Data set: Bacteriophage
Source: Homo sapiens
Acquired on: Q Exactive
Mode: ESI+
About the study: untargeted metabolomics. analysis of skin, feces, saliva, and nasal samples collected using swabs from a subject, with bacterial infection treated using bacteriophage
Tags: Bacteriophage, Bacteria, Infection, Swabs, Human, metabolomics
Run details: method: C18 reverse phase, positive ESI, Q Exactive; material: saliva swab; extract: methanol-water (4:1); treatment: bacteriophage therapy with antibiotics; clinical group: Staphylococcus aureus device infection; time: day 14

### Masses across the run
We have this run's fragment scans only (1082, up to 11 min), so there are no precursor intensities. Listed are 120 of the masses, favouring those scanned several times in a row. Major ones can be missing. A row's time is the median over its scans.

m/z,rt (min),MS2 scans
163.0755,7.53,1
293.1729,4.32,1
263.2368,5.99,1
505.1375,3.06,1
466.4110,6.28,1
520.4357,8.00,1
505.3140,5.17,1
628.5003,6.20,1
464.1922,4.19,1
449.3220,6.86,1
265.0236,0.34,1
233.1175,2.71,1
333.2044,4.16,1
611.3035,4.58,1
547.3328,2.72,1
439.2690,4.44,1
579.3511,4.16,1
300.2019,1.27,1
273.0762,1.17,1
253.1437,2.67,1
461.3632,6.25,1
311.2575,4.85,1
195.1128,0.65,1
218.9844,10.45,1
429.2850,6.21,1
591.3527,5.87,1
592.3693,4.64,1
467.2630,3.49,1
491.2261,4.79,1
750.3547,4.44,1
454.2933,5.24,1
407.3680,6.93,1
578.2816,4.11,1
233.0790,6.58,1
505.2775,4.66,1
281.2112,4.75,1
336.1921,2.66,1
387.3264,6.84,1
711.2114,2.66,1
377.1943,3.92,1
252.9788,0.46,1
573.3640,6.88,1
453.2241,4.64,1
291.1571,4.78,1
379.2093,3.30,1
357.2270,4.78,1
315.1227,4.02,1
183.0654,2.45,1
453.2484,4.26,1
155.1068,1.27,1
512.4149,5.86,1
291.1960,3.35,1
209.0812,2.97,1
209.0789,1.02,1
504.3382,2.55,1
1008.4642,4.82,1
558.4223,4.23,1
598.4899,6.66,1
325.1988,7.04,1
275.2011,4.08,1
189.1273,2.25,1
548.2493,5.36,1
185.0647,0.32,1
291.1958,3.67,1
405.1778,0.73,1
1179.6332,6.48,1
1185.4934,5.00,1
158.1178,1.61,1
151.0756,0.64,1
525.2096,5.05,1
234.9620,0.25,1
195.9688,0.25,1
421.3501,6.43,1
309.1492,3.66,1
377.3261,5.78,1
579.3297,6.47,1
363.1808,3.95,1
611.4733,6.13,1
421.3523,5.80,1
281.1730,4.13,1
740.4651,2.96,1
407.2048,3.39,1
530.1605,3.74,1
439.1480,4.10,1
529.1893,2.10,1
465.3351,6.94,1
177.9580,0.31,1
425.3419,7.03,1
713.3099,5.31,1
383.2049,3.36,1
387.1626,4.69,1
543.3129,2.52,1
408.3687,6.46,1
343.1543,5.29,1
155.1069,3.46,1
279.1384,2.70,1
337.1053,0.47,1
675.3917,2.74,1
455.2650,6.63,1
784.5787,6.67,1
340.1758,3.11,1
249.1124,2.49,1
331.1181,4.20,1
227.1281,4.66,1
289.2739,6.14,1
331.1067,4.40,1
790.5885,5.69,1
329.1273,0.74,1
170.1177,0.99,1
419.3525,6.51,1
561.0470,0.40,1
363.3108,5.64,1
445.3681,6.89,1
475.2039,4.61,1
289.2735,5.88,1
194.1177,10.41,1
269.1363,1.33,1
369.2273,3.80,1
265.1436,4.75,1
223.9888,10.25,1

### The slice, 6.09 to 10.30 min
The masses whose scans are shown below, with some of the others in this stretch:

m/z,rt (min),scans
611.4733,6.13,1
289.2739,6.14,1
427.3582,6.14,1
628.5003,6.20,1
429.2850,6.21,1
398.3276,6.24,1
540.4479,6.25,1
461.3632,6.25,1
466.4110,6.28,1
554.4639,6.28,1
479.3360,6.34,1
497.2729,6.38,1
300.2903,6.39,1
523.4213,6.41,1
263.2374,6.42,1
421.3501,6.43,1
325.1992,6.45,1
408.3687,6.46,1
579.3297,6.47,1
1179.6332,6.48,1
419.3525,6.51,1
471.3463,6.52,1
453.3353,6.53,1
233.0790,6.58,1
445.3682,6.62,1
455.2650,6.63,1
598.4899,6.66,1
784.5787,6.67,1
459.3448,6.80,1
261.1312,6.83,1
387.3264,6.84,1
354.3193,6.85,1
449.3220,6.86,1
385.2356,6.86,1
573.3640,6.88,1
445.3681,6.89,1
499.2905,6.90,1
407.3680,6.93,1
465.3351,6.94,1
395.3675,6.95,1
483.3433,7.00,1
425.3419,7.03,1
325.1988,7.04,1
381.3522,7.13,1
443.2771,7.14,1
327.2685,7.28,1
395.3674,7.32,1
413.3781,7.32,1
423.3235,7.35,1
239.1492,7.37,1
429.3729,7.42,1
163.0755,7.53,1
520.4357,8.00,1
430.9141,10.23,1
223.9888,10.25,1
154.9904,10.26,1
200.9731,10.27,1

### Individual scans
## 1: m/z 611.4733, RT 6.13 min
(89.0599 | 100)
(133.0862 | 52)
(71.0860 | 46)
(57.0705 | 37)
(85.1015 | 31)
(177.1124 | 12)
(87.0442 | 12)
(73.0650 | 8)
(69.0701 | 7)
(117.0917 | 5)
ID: [M+H]+ of C32H66O10; a weak lead is CCCCCCCCCCCCCCOCCOCCOCCOCCOCCOCCOCCOCCOCCO or something close to it. Estimated probability 0.56. Likely class: Organooxygen compounds.
Annotated peaks: 177.1124 = C8H17O4+ | 133.0862 = C6H13O3+ | 117.0917 = C6H13O2+ | 89.0599 = C4H9O2+ | 87.0442 = C4H7O2+ | 85.1015 = C6H13+ | 73.0650 = C4H9O+ | 71.0860 = C5H11+ | 69.0701 = C5H9+ | 57.0705 = C4H9+

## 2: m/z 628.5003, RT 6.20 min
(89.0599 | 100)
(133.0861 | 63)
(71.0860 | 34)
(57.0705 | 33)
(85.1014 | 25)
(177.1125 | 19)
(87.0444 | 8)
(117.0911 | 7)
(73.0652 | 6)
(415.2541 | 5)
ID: Appears at about the same time as scan 1, and the two masses fit one molecule, C32H66O10, as [M+H]+ there and [M+NH4]+ here. So this ion is probably C32H70NO10+.
Annotated peaks: 415.2541 = C18H39O10+ | 177.1125 = C8H17O4+ | 133.0861 = C6H13O3+ | 117.0911 = C6H13O2+ | 89.0599 = C4H9O2+ | 87.0444 = C4H7O2+ | 85.1014 = C6H13+ | 73.0652 = C4H9O+ | 71.0860 = C5H11+ | 57.0705 = C4H9+

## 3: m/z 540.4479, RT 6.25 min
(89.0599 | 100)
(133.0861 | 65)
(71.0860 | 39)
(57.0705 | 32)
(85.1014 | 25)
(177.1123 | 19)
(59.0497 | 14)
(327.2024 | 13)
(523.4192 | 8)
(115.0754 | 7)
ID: Likely formula C28H58O8 ([M+NH4]+, ion C28H62NO8+). Estimated probability 0.98. Likely class: Organooxygen compounds.
Ranked candidates for C28H58O8 [M+NH4]+: CCCCCCCCCCCCCCOCCOCCOCCOCCOCCOCCOCCO 0.48 | something else 0.52
Annotated peaks: 327.2024 = C14H31O8+ | 115.0754 = C6H11O2+ | 85.1014 = C6H13+ | 71.0860 = C5H11+ | 59.0497 = C3H7O+ | 57.0705 = C4H9+

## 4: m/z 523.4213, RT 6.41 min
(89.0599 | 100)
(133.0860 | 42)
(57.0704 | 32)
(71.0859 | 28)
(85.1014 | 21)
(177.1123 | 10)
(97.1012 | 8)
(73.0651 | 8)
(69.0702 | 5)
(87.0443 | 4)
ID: Composition C28H59O8+; not identified further. Estimated probability 0.99. Likely class: Organooxygen compounds.
Annotated peaks: 97.1012 = C7H13+ | 87.0443 = C4H7O2+ | 85.1014 = C6H13+ | 73.0651 = C4H9O+ | 71.0859 = C5H11+ | 69.0702 = C5H9+ | 57.0704 = C4H9+

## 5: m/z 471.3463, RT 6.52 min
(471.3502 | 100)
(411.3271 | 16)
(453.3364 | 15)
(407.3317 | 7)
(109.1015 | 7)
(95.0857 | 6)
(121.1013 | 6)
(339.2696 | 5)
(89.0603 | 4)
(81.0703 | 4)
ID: Composition C30H47O4+; not identified further. Estimated probability 0.99.
Annotated peaks: 471.3502 = C30H47O4+ precursor | 453.3364 = C30H45O3+ (H2O lost) | 411.3271 = C28H43O2+ (C2H4O2 lost) | 407.3317 = C29H43O+ (CH2O2 + H2O lost) | 339.2696 = C24H35O+ | 121.1013 = C9H13+ | 109.1015 = C8H13+ | 95.0857 = C7H11+ | 81.0703 = C6H9+

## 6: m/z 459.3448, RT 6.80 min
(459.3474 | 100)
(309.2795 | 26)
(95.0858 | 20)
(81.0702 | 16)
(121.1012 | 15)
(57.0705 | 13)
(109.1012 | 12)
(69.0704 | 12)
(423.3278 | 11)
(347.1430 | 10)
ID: Ranked ion formulas (unconfirmed): C27H48NaO4+, score 0.10. Fragments with one fitting formula: 121.1012 C9H13+, 109.1012 C8H13+, 95.0858 C7H11+, 81.0702 C6H9+, 69.0704 C5H9+, 57.0705 C4H9+.

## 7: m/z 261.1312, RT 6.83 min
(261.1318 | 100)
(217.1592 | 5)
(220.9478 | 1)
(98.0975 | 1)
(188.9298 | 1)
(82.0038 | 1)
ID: Composition C10H22NaO6+; not identified further. This ion alone may not settle the call.

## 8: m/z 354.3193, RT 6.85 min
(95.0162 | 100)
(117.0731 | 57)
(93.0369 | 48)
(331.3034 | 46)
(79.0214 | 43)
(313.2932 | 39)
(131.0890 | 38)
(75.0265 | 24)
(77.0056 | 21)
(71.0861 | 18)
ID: Fragments with one fitting formula: 71.0861 C5H11+.

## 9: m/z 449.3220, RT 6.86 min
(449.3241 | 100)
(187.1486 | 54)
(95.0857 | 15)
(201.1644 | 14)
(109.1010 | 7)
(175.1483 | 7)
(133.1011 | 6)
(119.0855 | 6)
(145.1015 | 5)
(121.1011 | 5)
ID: Ranked ion formulas (unconfirmed): C22H45N2O7+, score 0.42. Fragments with one fitting formula: 145.1015 C11H13+, 133.1011 C10H13+, 121.1011 C9H13+, 119.0855 C9H11+, 109.1010 C8H13+, 95.0857 C7H11+.

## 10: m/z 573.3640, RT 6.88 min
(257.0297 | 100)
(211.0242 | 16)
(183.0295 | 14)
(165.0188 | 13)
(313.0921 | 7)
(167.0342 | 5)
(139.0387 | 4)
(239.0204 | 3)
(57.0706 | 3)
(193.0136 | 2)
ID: Best ion formula, uncertain: C30H53O10+. This ion alone may not settle the call. Estimated probability 0.70.
Annotated peaks: 313.0921 = C14H17O8+ | 257.0297 = C10H9O8+ | 211.0242 = C9H7O6+ | 183.0295 = C8H7O5+ | 167.0342 = C8H7O4+ | 165.0188 = C8H5O4+ | 139.0387 = C7H7O3+

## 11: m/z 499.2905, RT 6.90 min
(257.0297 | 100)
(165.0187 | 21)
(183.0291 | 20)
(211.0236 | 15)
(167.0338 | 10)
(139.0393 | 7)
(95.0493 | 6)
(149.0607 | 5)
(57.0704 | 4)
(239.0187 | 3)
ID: Ranked ion formulas (unconfirmed): C26H43O9+, score 0.86. Assuming C26H43O9+: fragment formulas: 257.0297 C10H9O8+, 211.0236 C9H7O6+, 183.0291 C8H7O5+, 167.0338 C8H7O4+, 165.0187 C8H5O4+, 149.0607 C9H9O2+, 139.0393 C7H7O3+, 95.0493 C6H7O+, 57.0704 C4H9+.

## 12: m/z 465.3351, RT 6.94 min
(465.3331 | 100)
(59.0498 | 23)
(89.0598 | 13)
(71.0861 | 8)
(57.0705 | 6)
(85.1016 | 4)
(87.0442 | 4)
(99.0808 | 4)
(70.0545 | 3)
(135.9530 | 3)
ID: Fragments with one fitting formula: 99.0808 C6H11O+, 89.0598 C4H9O2+, 87.0442 C4H7O2+, 85.1016 C6H13+, 71.0861 C5H11+, 57.0705 C4H9+. Possible markers: 89.0598 (polyethylene glycol unit).

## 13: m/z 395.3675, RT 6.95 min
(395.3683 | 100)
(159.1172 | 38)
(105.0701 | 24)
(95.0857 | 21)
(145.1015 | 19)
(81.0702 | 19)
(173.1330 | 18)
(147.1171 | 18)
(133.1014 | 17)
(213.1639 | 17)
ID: Likely formula C29H50O2 ([M+H-2H2O]+, ion C29H47+). Estimated probability 0.86. Likely class: Steroids and steroid derivatives.
Annotated peaks: 395.3683 = C29H47+ precursor | 213.1639 = C16H21+ | 173.1330 = C13H17+ | 159.1172 = C12H15+ | 147.1171 = C11H15+ | 145.1015 = C11H13+ | 133.1014 = C10H13+ | 105.0701 = C8H9+ | 95.0857 = C7H11+ | 81.0702 = C6H9+

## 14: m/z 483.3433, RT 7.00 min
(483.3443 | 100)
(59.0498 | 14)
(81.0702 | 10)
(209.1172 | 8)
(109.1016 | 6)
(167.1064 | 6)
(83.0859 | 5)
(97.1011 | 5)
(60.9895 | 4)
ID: Best ion formula, uncertain: C26H47N2O6+. Estimated probability 0.66.
Annotated peaks: 483.3443 = C26H47N2O6+ precursor | 209.1172 = C12H17O3+ | 167.1064 = C10H15O2+ | 109.1016 = C8H13+ | 97.1011 = C7H13+ | 83.0859 = C6H11+ | 81.0702 = C6H9+ | 59.0498 = C3H7O+

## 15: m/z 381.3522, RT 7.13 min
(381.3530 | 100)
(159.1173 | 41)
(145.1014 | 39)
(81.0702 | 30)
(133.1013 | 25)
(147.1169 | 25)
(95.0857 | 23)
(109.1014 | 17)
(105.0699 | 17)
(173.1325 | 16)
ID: Likely formula C28H48O2 ([M+H-2H2O]+, ion C28H45+). Estimated probability 0.83. Likely class: Steroids and steroid derivatives.
Annotated peaks: 381.3530 = C28H45+ precursor | 173.1325 = C13H17+ | 159.1173 = C12H15+ | 147.1169 = C11H15+ | 145.1014 = C11H13+ | 133.1013 = C10H13+ | 109.1014 = C8H13+ | 105.0699 = C8H9+ | 95.0857 = C7H11+ | 81.0702 = C6H9+

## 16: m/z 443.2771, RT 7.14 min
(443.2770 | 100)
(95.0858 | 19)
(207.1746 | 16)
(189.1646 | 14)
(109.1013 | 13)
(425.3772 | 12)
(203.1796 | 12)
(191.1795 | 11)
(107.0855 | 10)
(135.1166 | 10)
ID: Best ion formula, uncertain: C25H40NaO5+. Estimated probability 0.69.
Annotated peaks: 443.2770 = C25H40NaO5+ precursor | 207.1746 = C14H23O+ | 203.1796 = C15H23+ | 191.1795 = C14H23+ | 189.1646 = C14H21+ | 135.1166 = C10H15+ | 109.1013 = C8H13+ | 107.0855 = C8H11+ | 95.0858 = C7H11+

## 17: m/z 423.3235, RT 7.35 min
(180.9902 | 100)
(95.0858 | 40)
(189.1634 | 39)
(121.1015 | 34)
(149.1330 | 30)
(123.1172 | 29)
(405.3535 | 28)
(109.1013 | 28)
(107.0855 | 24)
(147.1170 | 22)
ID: Fragments with one fitting formula: 149.1330 C11H17+, 147.1170 C11H15+, 123.1172 C9H15+, 121.1015 C9H13+, 109.1013 C8H13+, 107.0855 C8H11+, 95.0858 C7H11+.

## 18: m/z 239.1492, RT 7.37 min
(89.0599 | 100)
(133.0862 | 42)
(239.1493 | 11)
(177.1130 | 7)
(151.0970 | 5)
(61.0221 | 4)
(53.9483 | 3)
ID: Likely pentaethylene glycol, OCCOCCOCCOCCOCCO (C10H22O6, [M+H]+). Estimated probability 0.90. Likely class: Organooxygen compounds.
Ranked candidates for C10H22O6 [M+H]+: pentaethylene glycol, OCCOCCOCCOCCOCCO 0.90 | something else 0.10
Annotated peaks: 239.1493 = C10H23O6+ precursor | 177.1130 = C8H17O4+ from *CCOCCOCCOCCO | 151.0970 = C6H15O4+ from *OCCOCCOCCO | 133.0862 = C6H13O3+ from *CCOCCOCCO | 89.0599 = C4H9O2+ from *CCOCCO

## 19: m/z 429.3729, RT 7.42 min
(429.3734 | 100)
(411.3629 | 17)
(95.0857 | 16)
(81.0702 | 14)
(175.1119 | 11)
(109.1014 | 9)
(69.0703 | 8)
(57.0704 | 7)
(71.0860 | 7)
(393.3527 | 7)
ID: [M+H]+ of C29H48O2; a weak lead is CCC(CCC(C)C1CCC2C3C(=O)C=C4CC(O)CCC4(C)C3CCC12C)C(C)C or something close to it. Estimated probability 0.50. Likely class: Steroids and steroid derivatives.
Ranked candidates for C29H48O2 [M+H]+: CCC(CCC(C)C1CCC2C3C(=O)C=C4CC(O)CCC4(C)C3CCC12C)C(C)C 0.19 | 6alpha-hydroxystigmast-4-en-3-one, CCC(CCC(C)C1CCC2C3CC(O)C4=CC(=O)CCC4(C)C3CCC12C)C(C)C 0.10 | CCC(CCC(C)C1CCC2C3C(C=O)=C4CC(O)CCC4(C)C3CCC12C)C(C)C 0.05 | something else 0.66
Annotated peaks: 429.3734 = C29H49O2+ precursor | 411.3629 = C29H47O+ (H2O lost) | 393.3527 = C29H45+ (2 H2O lost) | 175.1119 = C12H15O+ | 109.1014 = C8H13+ | 95.0857 = C7H11+ | 81.0702 = C6H9+ | 71.0860 = C5H11+ | 69.0703 = C5H9+ | 57.0704 = C4H9+

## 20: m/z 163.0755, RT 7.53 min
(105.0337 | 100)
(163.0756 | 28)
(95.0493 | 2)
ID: Likely formula C10H10O2 ([M+H]+, ion C10H11O2+). Estimated probability 0.89.
Ranked candidates for C10H10O2 [M+H]+: Allyl benzoate, C=CCOC(=O)c1ccccc1 0.37 | Benzoylacetone, CC(=O)CC(=O)c1ccccc1 0.26 | 1-(7-methoxycyclohepta-1,3,4,6-tetraen-1-yl)ethanone, COC1=CC=C=CC=C1C(C)=O 0.11 | something else 0.26
Annotated peaks: 163.0756 = C10H11O2+ precursor | 105.0337 = C7H5O+ (C3H6O lost)

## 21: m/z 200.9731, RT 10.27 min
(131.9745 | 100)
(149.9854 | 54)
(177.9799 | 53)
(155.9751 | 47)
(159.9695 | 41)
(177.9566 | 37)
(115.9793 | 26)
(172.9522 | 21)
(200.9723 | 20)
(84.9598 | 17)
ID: Likely inorganic or metal-containing ion. Estimated probability 0.80.

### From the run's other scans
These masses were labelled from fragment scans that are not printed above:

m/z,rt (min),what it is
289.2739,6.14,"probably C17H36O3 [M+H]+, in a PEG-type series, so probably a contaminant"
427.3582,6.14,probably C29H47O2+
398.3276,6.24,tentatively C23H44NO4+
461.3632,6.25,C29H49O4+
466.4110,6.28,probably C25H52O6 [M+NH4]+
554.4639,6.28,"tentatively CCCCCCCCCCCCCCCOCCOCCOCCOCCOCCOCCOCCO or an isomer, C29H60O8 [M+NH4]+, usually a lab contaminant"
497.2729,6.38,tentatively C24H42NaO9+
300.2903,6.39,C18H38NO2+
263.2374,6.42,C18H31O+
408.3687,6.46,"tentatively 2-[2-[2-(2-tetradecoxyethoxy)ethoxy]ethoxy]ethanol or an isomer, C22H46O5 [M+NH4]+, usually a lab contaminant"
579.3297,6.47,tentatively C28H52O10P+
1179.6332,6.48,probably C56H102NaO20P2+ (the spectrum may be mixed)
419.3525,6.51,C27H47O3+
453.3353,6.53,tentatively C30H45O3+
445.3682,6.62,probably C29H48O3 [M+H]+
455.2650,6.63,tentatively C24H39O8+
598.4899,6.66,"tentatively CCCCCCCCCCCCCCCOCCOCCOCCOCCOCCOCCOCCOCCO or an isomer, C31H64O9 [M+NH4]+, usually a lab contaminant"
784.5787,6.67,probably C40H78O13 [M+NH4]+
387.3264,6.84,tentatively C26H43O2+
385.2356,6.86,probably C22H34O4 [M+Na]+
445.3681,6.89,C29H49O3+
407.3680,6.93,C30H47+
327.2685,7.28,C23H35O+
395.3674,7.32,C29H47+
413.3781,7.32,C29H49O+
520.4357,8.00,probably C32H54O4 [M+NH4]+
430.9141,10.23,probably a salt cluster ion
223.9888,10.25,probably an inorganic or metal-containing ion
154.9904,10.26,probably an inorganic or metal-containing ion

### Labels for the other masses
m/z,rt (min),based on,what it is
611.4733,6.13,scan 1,"tentatively CCCCCCCCCCCCCCOCCOCCOCCOCCOCCOCCOCCOCCOCCO or an isomer, C32H66O10 [M+H]+, usually a lab contaminant"
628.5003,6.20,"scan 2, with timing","probably [M+NH4]+ of the molecule that gives 611.4733 (tentatively CCCCCCCCCCCCCCOCCOCCOCCOCCOCCOCCOCCOCCOCCO or an isomer), usually a lab contaminant"
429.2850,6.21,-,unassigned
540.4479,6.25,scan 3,"probably C28H58O8 [M+NH4]+, in a PEG-type series, so probably a contaminant"
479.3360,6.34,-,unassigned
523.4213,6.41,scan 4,"C28H59O8+, in a PEG-type series, so probably a contaminant"
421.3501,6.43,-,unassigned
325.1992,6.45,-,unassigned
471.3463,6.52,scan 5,C30H47O4+
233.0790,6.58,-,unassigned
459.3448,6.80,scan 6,unassigned
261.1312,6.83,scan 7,probably C10H22NaO6+
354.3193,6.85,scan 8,unassigned
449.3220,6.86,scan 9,unassigned
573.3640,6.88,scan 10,tentatively C30H53O10+
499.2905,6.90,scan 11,unassigned
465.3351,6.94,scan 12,unassigned
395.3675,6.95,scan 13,probably C29H50O2 [M+H-2H2O]+
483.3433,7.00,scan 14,tentatively C26H47N2O6+
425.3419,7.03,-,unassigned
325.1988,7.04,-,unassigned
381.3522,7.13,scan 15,probably C28H48O2 [M+H-2H2O]+
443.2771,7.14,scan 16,tentatively C25H40NaO5+
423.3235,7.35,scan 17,unassigned
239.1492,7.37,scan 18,"likely pentaethylene glycol, C10H22O6 [M+H]+, usually a lab contaminant"
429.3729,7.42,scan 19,"tentatively CCC(CCC(C)C1CCC2C3C(=O)C=C4CC(O)CCC4(C)C3CCC12C)C(C)C or an isomer, C29H48O2 [M+H]+"
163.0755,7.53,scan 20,probably C10H10O2 [M+H]+
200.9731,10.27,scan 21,probably an inorganic or metal-containing ion

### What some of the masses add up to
- At 6.13 min, 2 masses probably come from one molecule, tentatively CCCCCCCCCCCCCCOCCOCCOCCOCCOCCOCCOCCOCCOCCO or an isomer (C32H66O10), usually a lab contaminant: 611.4733 [M+H]+ and 628.5003 [M+NH4]+.